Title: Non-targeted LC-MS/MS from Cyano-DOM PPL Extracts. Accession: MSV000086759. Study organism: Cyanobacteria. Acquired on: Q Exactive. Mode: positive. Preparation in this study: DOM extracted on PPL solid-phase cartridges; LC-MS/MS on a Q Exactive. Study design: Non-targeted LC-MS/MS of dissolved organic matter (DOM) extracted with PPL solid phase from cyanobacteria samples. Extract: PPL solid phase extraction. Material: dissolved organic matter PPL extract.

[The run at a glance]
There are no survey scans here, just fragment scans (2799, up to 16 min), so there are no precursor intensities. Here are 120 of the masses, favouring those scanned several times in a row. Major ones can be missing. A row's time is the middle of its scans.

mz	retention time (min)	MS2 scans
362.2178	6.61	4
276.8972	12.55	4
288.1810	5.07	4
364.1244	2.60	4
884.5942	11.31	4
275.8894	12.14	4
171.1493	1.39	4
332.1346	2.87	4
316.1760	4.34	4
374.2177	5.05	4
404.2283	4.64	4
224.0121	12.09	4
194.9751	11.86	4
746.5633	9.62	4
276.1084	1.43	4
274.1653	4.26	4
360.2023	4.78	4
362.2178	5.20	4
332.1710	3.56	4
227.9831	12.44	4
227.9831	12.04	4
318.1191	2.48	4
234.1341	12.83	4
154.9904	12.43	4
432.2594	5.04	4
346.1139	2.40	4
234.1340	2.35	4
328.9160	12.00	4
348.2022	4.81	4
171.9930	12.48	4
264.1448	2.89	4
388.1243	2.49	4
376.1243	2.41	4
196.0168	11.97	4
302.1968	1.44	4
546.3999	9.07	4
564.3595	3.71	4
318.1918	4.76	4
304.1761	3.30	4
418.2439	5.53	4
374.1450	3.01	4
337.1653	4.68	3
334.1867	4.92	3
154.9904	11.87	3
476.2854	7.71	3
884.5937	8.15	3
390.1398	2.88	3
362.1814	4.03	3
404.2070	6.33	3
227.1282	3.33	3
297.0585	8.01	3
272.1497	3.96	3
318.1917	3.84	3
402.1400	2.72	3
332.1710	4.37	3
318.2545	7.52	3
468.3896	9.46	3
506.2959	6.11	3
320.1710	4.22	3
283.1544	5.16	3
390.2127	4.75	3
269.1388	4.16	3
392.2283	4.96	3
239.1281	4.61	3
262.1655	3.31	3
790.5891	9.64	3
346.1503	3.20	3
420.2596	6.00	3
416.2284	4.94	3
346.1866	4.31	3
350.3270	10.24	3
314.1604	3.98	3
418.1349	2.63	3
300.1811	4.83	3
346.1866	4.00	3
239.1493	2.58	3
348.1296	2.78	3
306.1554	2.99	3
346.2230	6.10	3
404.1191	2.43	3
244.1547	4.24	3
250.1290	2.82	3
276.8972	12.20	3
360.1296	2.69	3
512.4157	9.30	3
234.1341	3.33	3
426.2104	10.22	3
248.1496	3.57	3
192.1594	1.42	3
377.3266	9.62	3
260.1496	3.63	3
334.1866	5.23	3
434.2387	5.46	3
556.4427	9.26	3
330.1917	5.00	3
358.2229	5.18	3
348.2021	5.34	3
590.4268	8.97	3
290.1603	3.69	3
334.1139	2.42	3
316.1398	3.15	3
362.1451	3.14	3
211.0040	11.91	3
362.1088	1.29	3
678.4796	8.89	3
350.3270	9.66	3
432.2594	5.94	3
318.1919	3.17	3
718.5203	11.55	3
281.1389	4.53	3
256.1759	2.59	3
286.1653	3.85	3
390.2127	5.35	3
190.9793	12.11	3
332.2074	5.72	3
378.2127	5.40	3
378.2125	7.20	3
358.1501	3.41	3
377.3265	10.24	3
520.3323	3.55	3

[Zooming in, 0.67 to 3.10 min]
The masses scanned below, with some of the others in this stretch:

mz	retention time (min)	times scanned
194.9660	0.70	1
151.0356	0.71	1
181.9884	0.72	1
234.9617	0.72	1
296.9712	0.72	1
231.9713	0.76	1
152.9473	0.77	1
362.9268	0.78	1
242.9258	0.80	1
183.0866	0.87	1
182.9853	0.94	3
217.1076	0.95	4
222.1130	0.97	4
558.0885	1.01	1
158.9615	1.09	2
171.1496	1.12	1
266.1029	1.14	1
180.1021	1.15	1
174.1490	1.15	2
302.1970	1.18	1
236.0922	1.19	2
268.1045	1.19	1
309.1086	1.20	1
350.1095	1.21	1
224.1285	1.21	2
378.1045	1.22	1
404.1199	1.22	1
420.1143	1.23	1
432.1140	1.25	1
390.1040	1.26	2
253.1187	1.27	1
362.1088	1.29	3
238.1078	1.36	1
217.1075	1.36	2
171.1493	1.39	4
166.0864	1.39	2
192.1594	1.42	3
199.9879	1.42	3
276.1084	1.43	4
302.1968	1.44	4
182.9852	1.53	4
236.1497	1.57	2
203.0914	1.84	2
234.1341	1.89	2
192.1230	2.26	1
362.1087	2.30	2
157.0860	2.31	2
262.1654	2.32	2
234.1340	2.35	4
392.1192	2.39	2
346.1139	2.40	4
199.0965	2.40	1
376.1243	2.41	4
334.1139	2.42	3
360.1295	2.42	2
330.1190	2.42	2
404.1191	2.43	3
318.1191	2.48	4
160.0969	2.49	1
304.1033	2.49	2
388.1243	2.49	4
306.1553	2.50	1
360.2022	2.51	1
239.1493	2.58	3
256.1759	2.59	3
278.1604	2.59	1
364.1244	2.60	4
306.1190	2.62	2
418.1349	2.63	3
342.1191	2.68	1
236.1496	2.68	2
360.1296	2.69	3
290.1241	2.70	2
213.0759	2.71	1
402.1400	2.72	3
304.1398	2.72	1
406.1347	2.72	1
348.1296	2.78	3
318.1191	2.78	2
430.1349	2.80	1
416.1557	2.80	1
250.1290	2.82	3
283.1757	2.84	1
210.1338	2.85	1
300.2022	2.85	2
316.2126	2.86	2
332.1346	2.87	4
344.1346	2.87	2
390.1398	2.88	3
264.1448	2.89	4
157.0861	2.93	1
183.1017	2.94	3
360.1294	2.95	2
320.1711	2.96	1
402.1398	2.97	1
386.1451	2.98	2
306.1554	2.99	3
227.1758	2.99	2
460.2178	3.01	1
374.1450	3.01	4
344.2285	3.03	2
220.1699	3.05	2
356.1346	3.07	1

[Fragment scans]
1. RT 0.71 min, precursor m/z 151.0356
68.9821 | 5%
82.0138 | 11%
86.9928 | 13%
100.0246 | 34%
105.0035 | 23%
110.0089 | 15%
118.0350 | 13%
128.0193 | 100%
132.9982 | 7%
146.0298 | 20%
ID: Probably not a sample metabolite as such: magnesium adduct ion, MgC5H7N2O2+.

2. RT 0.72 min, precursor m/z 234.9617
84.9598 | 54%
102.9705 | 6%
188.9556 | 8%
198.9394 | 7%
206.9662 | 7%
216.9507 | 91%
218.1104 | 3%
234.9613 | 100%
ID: Reads as inorganic or metal-containing ion.

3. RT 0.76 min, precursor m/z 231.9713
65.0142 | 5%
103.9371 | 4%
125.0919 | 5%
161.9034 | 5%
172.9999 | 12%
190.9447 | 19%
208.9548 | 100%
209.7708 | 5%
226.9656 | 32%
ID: Reads as inorganic or metal-containing ion.

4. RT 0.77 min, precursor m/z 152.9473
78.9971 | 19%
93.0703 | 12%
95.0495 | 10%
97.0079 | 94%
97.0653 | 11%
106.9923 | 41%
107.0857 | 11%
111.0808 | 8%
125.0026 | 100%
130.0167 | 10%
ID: Unknown.

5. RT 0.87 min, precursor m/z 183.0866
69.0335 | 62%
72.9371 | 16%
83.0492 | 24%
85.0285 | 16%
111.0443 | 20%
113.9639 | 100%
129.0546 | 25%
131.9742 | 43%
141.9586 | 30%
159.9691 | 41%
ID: Likely Mannitol, OCC(O)C(O)C(O)C(O)CO or a close isomer (C6H14O6, [M+H]+). Some main peaks are unassigned, so the spectrum may be mixed.

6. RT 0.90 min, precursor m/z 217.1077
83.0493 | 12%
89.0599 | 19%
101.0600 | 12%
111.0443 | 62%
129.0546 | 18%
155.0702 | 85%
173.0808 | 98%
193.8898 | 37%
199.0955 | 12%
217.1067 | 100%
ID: Tentatively Lactone G (AA-DEG), O=C1CCCCC(=O)OCCOCCO1 or a related isomer (C10H16O5, [M+H]+).
Ranked candidates for C10H16O5 [M+H]+: Lactone G (AA-DEG), O=C1CCCCC(=O)OCCOCCO1 (0.30); other (0.70)
Assigned peaks: 83.0493 C5H7O+; 89.0599 C4H9O2+; 101.0600 C5H9O2+; 111.0443 C6H7O2+; 129.0546 C6H9O3+; 155.0702 C8H11O3+; 173.0808 C8H13O4+; 199.0955 C10H15O4+; 217.1067 precursor

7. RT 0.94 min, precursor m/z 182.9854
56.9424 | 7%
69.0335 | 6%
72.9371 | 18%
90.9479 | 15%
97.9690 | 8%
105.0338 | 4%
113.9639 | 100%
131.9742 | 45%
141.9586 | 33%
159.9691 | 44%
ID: Reads as inorganic or metal-containing ion.

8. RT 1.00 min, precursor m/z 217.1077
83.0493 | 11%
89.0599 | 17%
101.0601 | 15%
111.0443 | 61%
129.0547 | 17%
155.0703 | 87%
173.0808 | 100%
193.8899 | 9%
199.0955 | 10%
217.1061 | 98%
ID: Tentatively Lactone G (AA-DEG), O=C1CCCCC(=O)OCCOCCO1 or a related isomer (C10H16O5, [M+H]+).
Ranked candidates for C10H16O5 [M+H]+: Lactone G (AA-DEG), O=C1CCCCC(=O)OCCOCCO1 (0.31); other (0.69)
Assigned peaks: 83.0493 C5H7O+; 89.0599 C4H9O2+; 101.0601 C5H9O2+; 111.0443 C6H7O2+; 129.0547 C6H9O3+; 155.0703 C8H11O3+; 173.0808 C8H13O4+; 199.0955 C10H15O4+; 217.1061 precursor

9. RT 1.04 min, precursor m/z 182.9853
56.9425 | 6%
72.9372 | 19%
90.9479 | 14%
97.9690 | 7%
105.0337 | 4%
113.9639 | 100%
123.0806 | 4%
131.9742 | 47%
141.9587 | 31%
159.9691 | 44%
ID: Reads as inorganic or metal-containing ion.

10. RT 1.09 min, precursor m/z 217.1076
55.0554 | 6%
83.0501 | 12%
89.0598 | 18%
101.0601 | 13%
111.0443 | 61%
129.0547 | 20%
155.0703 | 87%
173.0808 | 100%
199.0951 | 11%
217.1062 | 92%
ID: Tentatively Lactone G (AA-DEG), O=C1CCCCC(=O)OCCOCCO1 or a related isomer (C10H16O5, [M+H]+).
Ranked candidates for C10H16O5 [M+H]+: Lactone G (AA-DEG), O=C1CCCCC(=O)OCCOCCO1 (0.31); other (0.69)
Assigned peaks: 83.0501 C5H7O+; 89.0598 C4H9O2+; 101.0601 C5H9O2+; 111.0443 C6H7O2+; 129.0547 C6H9O3+; 155.0703 C8H11O3+; 173.0808 C8H13O4+; 217.1062 precursor

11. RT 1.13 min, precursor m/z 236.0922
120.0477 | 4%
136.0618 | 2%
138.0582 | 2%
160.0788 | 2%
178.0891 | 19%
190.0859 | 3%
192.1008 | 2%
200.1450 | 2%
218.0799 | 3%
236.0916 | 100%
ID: Likely formula C12H13NO4 ([M+H]+, ion C12H14NO4+).

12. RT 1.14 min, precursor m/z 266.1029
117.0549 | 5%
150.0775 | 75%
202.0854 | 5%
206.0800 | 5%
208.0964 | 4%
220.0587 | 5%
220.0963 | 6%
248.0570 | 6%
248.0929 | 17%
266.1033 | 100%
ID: Best ion formula, uncertain: C13H16NO5+.

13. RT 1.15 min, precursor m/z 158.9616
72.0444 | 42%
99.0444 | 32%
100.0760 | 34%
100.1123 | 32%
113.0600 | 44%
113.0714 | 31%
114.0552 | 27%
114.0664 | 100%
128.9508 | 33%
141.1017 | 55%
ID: Reads as salt cluster ion. This scan alone may not settle the call.

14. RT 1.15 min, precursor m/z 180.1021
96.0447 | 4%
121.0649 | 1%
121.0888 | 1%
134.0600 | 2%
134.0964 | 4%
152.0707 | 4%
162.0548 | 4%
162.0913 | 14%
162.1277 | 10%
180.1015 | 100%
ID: Likely formula C10H13NO2 ([M+H]+, ion C10H14NO2+).
Assigned peaks: 96.0447 C5H6NO+; 121.0649 C8H9O+; 134.0600 C8H8NO+; 134.0964 C9H12N+; 152.0707 C8H10NO2+; 162.0913 C10H12NO+; 180.1015 precursor

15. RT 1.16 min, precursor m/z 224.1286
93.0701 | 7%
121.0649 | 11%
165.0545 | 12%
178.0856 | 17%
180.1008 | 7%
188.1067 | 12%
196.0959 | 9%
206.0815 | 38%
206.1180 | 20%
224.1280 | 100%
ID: The ion is C12H18NO3+.
Assigned peaks: 93.0701 C7H9+; 121.0649 C8H9O+; 165.0545 C9H9O3+; 178.0856 C10H12NO2+; 188.1067 C12H14NO+; 196.0959 C10H14NO3+; 206.1180 C12H16NO2+; 224.1280 precursor

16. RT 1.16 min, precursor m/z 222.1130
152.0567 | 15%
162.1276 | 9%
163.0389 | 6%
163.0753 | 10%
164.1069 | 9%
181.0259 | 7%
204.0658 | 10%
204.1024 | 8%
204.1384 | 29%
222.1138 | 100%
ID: Likely formula C12H15NO3 ([M+H]+, ion C12H16NO3+).

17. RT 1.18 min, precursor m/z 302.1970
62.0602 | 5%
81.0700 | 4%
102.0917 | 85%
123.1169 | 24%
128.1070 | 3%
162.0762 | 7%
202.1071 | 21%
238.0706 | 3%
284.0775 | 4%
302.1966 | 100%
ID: Tentatively CC1(C)CC(OC(=O)CCC(=O)O)CC(C)(C)N1CCO or a related isomer (C15H27NO5, [M+H]+).
Assigned peaks: 62.0602 C2H8NO+; 81.0700 C6H9+; 102.0917 C5H12NO+; 123.1169 C9H15+; 162.0762 C6H12NO4+; 202.1071 C9H16NO4+; 302.1966 precursor

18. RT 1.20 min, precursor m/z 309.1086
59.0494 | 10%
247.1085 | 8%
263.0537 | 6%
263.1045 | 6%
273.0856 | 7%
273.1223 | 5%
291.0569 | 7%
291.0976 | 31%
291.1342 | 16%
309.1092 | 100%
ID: Likely formula C14H16N2O6 ([M+H]+, ion C14H17N2O6+).
Assigned peaks: 59.0494 C3H7O+; 247.1085 C13H15N2O3+; 263.0537 C13H11O6+; 263.1045 C13H15N2O4+; 273.0856 C14H13N2O4+; 291.0976 C14H15N2O5+; 309.1092 precursor

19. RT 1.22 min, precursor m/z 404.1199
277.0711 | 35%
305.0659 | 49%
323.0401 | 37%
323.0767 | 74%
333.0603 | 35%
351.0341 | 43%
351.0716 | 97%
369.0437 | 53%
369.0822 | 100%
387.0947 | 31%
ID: Reads as metal adduct ion.

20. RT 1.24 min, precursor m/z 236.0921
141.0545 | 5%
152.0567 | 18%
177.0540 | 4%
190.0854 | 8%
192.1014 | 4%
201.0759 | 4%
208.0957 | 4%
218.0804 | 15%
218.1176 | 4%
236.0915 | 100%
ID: Best ion formula, uncertain: C12H14NO4+.
Ranked candidates for C12H13NO4 [M+H]+: O=C1C=C2C3C4ON5C3CCC5C2(CC4O)O1 (0.10); 5,6-Dimethoxy-1-methyl-1H-indole-2-carboxylic acid, COc1cc2cc(C(=O)O)n(C)c2cc1OC (0.05); other (0.85)
Assigned peaks: 141.0545 C7H9O3+; 177.0540 C10H9O3+; 190.0854 C11H12NO2+; 192.1014 C11H14NO2+; 208.0957 C11H14NO3+; 218.0804 C12H12NO3+; 236.0915 precursor

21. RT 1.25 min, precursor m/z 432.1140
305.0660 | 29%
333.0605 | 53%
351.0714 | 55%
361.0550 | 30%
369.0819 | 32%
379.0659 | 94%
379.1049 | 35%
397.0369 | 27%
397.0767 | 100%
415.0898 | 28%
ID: Likely formula C17H18O12 ([M+NH4]+, ion C17H22NO12+).
Assigned peaks: 305.0660 C15H13O7+; 333.0605 C16H13O8+; 351.0714 C16H15O9+; 361.0550 C17H13O9+; 369.0819 C16H17O10+; 379.0659 C17H15O10+; 397.0767 C17H17O11+; 415.0898 C17H19O12+

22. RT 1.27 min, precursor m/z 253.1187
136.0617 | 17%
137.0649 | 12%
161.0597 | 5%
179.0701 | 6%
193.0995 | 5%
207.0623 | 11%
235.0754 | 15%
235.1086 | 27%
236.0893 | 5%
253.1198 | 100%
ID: Best ion formula, uncertain: C12H17N2O4+.

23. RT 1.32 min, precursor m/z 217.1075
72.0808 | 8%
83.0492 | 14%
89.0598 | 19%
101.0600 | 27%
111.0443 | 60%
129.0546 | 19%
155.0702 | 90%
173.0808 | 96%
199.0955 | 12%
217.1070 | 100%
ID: Tentatively Lactone G (AA-DEG), O=C1CCCCC(=O)OCCOCCO1 or a related isomer (C10H16O5, [M+H]+).
Ranked candidates for C10H16O5 [M+H]+: Lactone G (AA-DEG), O=C1CCCCC(=O)OCCOCCO1 (0.31); other (0.69)
Assigned peaks: 83.0492 C5H7O+; 89.0598 C4H9O2+; 101.0600 C5H9O2+; 111.0443 C6H7O2+; 129.0546 C6H9O3+; 155.0702 C8H11O3+; 173.0808 C8H13O4+; 199.0955 C10H15O4+; 217.1070 precursor

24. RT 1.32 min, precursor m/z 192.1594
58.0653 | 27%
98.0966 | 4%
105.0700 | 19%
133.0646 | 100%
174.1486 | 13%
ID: The ion is C9H22NO3+.

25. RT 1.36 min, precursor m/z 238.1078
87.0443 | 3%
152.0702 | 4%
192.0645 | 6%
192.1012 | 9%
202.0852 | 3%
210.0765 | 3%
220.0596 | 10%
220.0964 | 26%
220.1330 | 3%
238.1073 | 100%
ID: Likely formula C12H15NO4 ([M+H]+, ion C12H16NO4+).
Assigned peaks: 87.0443 C4H7O2+; 152.0702 C8H10NO2+; 192.0645 C10H10NO3+; 192.1012 C11H14NO2+; 202.0852 C12H12NO2+; 210.0765 C10H12NO4+; 220.0964 C12H14NO3+; 238.1073 precursor

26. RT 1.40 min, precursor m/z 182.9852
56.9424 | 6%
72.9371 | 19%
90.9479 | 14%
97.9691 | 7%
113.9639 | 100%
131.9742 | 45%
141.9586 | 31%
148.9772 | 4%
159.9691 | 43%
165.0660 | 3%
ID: Reads as inorganic or metal-containing ion.

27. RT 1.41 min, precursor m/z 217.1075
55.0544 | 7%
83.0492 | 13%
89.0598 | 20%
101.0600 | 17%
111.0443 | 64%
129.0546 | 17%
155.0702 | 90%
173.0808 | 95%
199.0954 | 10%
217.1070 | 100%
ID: Tentatively Lactone G (AA-DEG), O=C1CCCCC(=O)OCCOCCO1 or a related isomer (C10H16O5, [M+H]+).
Ranked candidates for C10H16O5 [M+H]+: Lactone G (AA-DEG), O=C1CCCCC(=O)OCCOCCO1 (0.31); other (0.69)
Assigned peaks: 55.0544 C4H7+; 83.0492 C5H7O+; 89.0598 C4H9O2+; 101.0600 C5H9O2+; 111.0443 C6H7O2+; 129.0546 C6H9O3+; 155.0702 C8H11O3+; 173.0808 C8H13O4+; 199.0954 C10H15O4+; 217.1070 precursor

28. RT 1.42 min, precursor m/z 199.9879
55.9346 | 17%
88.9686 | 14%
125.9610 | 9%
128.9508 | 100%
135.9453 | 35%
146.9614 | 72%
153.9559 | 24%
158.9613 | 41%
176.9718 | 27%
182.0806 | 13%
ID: Reads as inorganic or metal-containing ion.

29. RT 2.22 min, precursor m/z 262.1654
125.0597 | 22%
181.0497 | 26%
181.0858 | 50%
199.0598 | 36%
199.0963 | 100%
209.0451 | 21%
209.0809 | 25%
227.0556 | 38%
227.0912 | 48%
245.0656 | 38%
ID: Likely formula C12H20O5 ([M+NH4]+, ion C12H24NO5+). This scan alone may not settle the call.
Assigned peaks: 125.0597 C7H9O2+; 181.0858 C10H13O3+; 199.0963 C10H15O4+

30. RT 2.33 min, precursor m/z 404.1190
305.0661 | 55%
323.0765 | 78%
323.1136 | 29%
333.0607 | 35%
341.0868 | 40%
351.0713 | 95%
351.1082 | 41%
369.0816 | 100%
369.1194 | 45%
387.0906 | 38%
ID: Likely formula C16H18O11 ([M+NH4]+, ion C16H22NO11+).
Assigned peaks: 305.0661 C15H13O7+; 323.0765 C15H15O8+; 333.0607 C16H13O8+; 341.0868 C15H17O9+; 351.0713 C16H15O9+; 369.0816 C16H17O10+; 387.0906 C16H19O11+

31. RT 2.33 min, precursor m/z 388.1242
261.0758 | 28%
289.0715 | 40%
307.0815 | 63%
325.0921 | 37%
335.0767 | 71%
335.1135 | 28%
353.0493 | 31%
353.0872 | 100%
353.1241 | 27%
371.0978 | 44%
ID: Likely formula C16H18O10 ([M+NH4]+, ion C16H22NO10+).
Assigned peaks: 261.0758 C14H13O5+; 289.0715 C15H13O6+; 307.0815 C15H15O7+; 325.0921 C15H17O8+; 335.0767 C16H15O8+; 353.0872 C16H17O9+; 371.0978 C16H19O10+

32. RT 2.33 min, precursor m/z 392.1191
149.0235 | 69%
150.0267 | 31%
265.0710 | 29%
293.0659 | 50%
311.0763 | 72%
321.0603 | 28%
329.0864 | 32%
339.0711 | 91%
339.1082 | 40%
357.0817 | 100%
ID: Likely formula C15H18O11 ([M+NH4]+, ion C15H22NO11+).
Assigned peaks: 149.0235 C8H5O3+; 265.0710 C13H13O6+; 293.0659 C14H13O7+; 311.0763 C14H15O8+; 321.0603 C15H13O8+; 329.0864 C14H17O9+; 339.0711 C15H15O9+; 357.0817 C15H17O10+

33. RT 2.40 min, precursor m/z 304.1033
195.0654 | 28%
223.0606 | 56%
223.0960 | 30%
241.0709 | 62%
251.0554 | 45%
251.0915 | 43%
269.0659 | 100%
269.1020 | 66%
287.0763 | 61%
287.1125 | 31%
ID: Mass differences fit NH3 to 287.0763, H2O + NH3 to 269.0659.

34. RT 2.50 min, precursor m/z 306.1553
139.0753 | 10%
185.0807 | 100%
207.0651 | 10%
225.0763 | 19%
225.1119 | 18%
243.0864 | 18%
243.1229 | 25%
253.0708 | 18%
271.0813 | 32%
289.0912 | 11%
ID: Likely formula C13H20O7 ([M+NH4]+, ion C13H24NO7+).
Assigned peaks: 139.0753 C8H11O2+; 185.0807 C9H13O4+; 207.0651 C11H11O4+; 225.0763 C11H13O5+; 225.1119 C12H17O4+; 243.0864 C11H15O6+; 243.1229 C12H19O5+

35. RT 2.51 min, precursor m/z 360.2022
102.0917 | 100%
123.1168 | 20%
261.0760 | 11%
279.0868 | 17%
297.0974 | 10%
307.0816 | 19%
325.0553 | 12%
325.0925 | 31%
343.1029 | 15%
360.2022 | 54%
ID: Likely formula C17H29NO7 ([M+H]+, ion C17H30NO7+).
Assigned peaks: 102.0917 C5H12NO+; 123.1168 C9H15+; 360.2022 precursor

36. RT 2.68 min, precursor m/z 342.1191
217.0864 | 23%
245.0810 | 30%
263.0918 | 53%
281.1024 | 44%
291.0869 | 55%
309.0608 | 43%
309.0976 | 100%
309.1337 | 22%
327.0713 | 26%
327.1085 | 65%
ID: Best ion formula, uncertain: C15H20NO8+.

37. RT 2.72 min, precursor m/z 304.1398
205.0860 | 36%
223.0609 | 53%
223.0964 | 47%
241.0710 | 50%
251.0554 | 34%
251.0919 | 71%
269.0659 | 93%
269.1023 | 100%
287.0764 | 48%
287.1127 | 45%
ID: Best ion formula, uncertain: C13H22NO7+. This scan alone may not settle the call.
Assigned peaks: 205.0860 C12H13O3+; 223.0609 C11H11O5+; 223.0964 C12H15O4+; 241.0710 C11H13O6+; 251.0919 C13H15O5+; 269.1023 C13H17O6+; 287.1127 C13H19O7+

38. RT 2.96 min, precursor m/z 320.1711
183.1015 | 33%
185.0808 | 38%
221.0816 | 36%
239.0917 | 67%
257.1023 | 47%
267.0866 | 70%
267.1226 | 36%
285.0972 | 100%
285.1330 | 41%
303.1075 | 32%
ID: Best ion formula, uncertain: C14H26NO7+.
Assigned peaks: 183.1015 C10H15O3+; 185.0808 C9H13O4+; 221.0816 C12H13O4+; 239.0917 C12H15O5+; 257.1023 C12H17O6+; 267.1226 C14H19O5+; 285.1330 C14H21O6+

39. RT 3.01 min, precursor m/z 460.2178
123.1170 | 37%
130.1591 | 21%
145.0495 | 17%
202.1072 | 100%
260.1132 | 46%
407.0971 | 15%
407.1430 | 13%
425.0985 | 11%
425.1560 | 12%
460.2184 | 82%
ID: Tentative formulas, best first: C21H34NO10+, score 0.18. Small ions: 130.1591 C8H20N+, 123.1170 C9H15+.

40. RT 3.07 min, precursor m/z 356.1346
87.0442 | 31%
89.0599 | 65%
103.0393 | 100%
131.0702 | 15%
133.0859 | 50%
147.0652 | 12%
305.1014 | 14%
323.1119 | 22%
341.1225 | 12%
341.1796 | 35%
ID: Likely formula C16H18O8 ([M+NH4]+, ion C16H22NO8+).
Ranked candidates for C16H18O8 [M+NH4]+: COCc1cc(O)c(O)c(O)c1-c1c(COC)cc(O)c(O)c1O (0.16); other (0.84)
Assigned peaks: 87.0442 C4H7O2+; 89.0599 C4H9O2+; 103.0393 C4H7O3+; 131.0702 C6H11O3+; 133.0859 C6H13O3+; 147.0652 C6H11O4+

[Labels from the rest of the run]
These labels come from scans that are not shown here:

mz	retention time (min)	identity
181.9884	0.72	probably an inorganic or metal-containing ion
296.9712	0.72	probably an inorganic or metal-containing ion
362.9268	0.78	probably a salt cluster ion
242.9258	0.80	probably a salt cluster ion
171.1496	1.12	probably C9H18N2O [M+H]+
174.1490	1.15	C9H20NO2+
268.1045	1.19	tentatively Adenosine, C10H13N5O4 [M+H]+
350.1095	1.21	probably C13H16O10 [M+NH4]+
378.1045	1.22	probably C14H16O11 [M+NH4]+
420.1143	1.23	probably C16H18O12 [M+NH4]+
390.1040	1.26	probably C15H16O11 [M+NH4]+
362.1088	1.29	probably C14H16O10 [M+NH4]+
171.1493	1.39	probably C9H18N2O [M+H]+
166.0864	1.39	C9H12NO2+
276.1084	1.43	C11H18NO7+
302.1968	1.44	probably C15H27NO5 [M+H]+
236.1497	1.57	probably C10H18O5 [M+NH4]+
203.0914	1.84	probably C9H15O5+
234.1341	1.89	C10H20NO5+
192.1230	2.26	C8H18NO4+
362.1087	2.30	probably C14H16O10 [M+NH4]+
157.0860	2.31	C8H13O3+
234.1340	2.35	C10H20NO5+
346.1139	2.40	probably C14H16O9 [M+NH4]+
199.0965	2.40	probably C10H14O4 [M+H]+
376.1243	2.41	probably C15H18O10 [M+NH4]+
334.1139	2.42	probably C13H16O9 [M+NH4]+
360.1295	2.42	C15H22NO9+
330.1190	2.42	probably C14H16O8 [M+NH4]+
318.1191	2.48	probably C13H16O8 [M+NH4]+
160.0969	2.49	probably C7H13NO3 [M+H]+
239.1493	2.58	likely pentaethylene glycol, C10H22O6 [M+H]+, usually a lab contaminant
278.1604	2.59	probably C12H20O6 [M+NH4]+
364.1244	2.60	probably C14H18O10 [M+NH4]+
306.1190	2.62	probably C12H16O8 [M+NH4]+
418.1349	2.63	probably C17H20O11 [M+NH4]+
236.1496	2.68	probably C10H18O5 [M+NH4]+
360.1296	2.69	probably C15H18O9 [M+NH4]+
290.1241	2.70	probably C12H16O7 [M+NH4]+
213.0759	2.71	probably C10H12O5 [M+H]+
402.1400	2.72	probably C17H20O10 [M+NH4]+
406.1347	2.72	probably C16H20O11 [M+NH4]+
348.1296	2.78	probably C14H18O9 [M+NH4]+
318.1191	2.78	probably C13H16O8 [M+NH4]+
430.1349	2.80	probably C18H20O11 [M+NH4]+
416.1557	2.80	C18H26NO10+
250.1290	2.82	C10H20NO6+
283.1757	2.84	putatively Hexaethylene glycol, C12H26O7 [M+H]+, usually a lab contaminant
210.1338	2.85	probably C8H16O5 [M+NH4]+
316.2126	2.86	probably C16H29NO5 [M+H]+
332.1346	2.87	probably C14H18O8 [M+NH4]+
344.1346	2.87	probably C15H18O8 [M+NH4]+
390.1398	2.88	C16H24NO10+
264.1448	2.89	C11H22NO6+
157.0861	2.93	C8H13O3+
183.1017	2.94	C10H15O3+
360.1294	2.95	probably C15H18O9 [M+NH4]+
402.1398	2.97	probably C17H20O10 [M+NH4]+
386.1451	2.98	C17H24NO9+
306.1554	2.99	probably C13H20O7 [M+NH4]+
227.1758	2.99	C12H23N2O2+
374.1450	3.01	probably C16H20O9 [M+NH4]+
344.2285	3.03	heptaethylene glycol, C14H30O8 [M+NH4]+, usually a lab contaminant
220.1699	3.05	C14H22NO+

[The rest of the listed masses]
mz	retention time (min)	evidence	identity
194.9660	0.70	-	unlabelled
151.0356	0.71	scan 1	probably a magnesium adduct ion
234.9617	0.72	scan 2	probably an inorganic or metal-containing ion
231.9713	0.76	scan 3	probably an inorganic or metal-containing ion
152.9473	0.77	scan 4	unlabelled
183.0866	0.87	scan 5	likely Mannitol or an isomer, C6H14O6 [M+H]+ (the spectrum may be mixed)
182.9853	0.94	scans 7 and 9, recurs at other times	probably an inorganic or metal-containing ion (perhaps background, or a peak's tail)
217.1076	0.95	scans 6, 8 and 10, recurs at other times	tentatively Lactone G (AA-DEG) or an isomer, C10H16O5 [M+H]+, usually a lab contaminant (perhaps background, or a peak's tail)
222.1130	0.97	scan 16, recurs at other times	probably C12H15NO3 [M+H]+ (perhaps background, or a peak's tail)
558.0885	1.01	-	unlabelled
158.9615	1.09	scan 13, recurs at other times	probably a salt cluster ion (perhaps background, or a peak's tail)
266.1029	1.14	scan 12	tentatively C13H16NO5+
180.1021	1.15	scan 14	probably C10H13NO2 [M+H]+
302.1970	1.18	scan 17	tentatively CC1(C)CC(OC(=O)CCC(=O)O)CC(C)(C)N1CCO or an isomer, C15H27NO5 [M+H]+, usually a lab contaminant
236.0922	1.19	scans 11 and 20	probably C12H13NO4 [M+H]+
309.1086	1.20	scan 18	probably C14H16N2O6 [M+H]+
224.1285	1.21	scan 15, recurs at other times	C12H18NO3+ (perhaps background, or a peak's tail)
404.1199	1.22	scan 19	probably a metal adduct ion
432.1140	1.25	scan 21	probably C17H18O12 [M+NH4]+
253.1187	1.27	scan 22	tentatively C12H17N2O4+
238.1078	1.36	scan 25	probably C12H15NO4 [M+H]+
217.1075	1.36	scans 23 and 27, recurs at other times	tentatively Lactone G (AA-DEG) or an isomer, C10H16O5 [M+H]+, usually a lab contaminant (perhaps background, or a peak's tail)
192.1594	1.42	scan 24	probably C9H22NO3+
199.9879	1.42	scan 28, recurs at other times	probably an inorganic or metal-containing ion (perhaps background, or a peak's tail)
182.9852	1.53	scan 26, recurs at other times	probably an inorganic or metal-containing ion (perhaps background, or a peak's tail)
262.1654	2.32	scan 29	probably C12H20O5 [M+NH4]+
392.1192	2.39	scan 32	probably C15H18O11 [M+NH4]+
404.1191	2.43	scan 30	probably C16H18O11 [M+NH4]+
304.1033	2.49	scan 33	unlabelled
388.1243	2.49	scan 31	probably C16H18O10 [M+NH4]+
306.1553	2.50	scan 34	probably C13H20O7 [M+NH4]+
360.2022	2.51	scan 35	probably C17H29NO7 [M+H]+
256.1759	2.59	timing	probably [M+NH4]+ of the molecule that gives 239.1493 (likely pentaethylene glycol), usually a lab contaminant
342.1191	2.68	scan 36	tentatively C15H20NO8+
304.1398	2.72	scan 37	tentatively C13H22NO7+
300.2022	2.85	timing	probably [M+NH4]+ of the molecule that gives 283.1757 (putatively Hexaethylene glycol), usually a lab contaminant
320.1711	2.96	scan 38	tentatively C14H26NO7+
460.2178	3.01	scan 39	unlabelled
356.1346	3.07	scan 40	probably C16H18O8 [M+NH4]+

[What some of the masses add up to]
- At 2.58 min, 2 masses probably come from one molecule, likely pentaethylene glycol (C10H22O6), usually a lab contaminant: 239.1493 [M+H]+ and 256.1759 [M+NH4]+.
- At 2.84 min, 2 masses probably come from one molecule, putatively Hexaethylene glycol (C12H26O7), usually a lab contaminant: 283.1757 [M+H]+ and 300.2022 [M+NH4]+.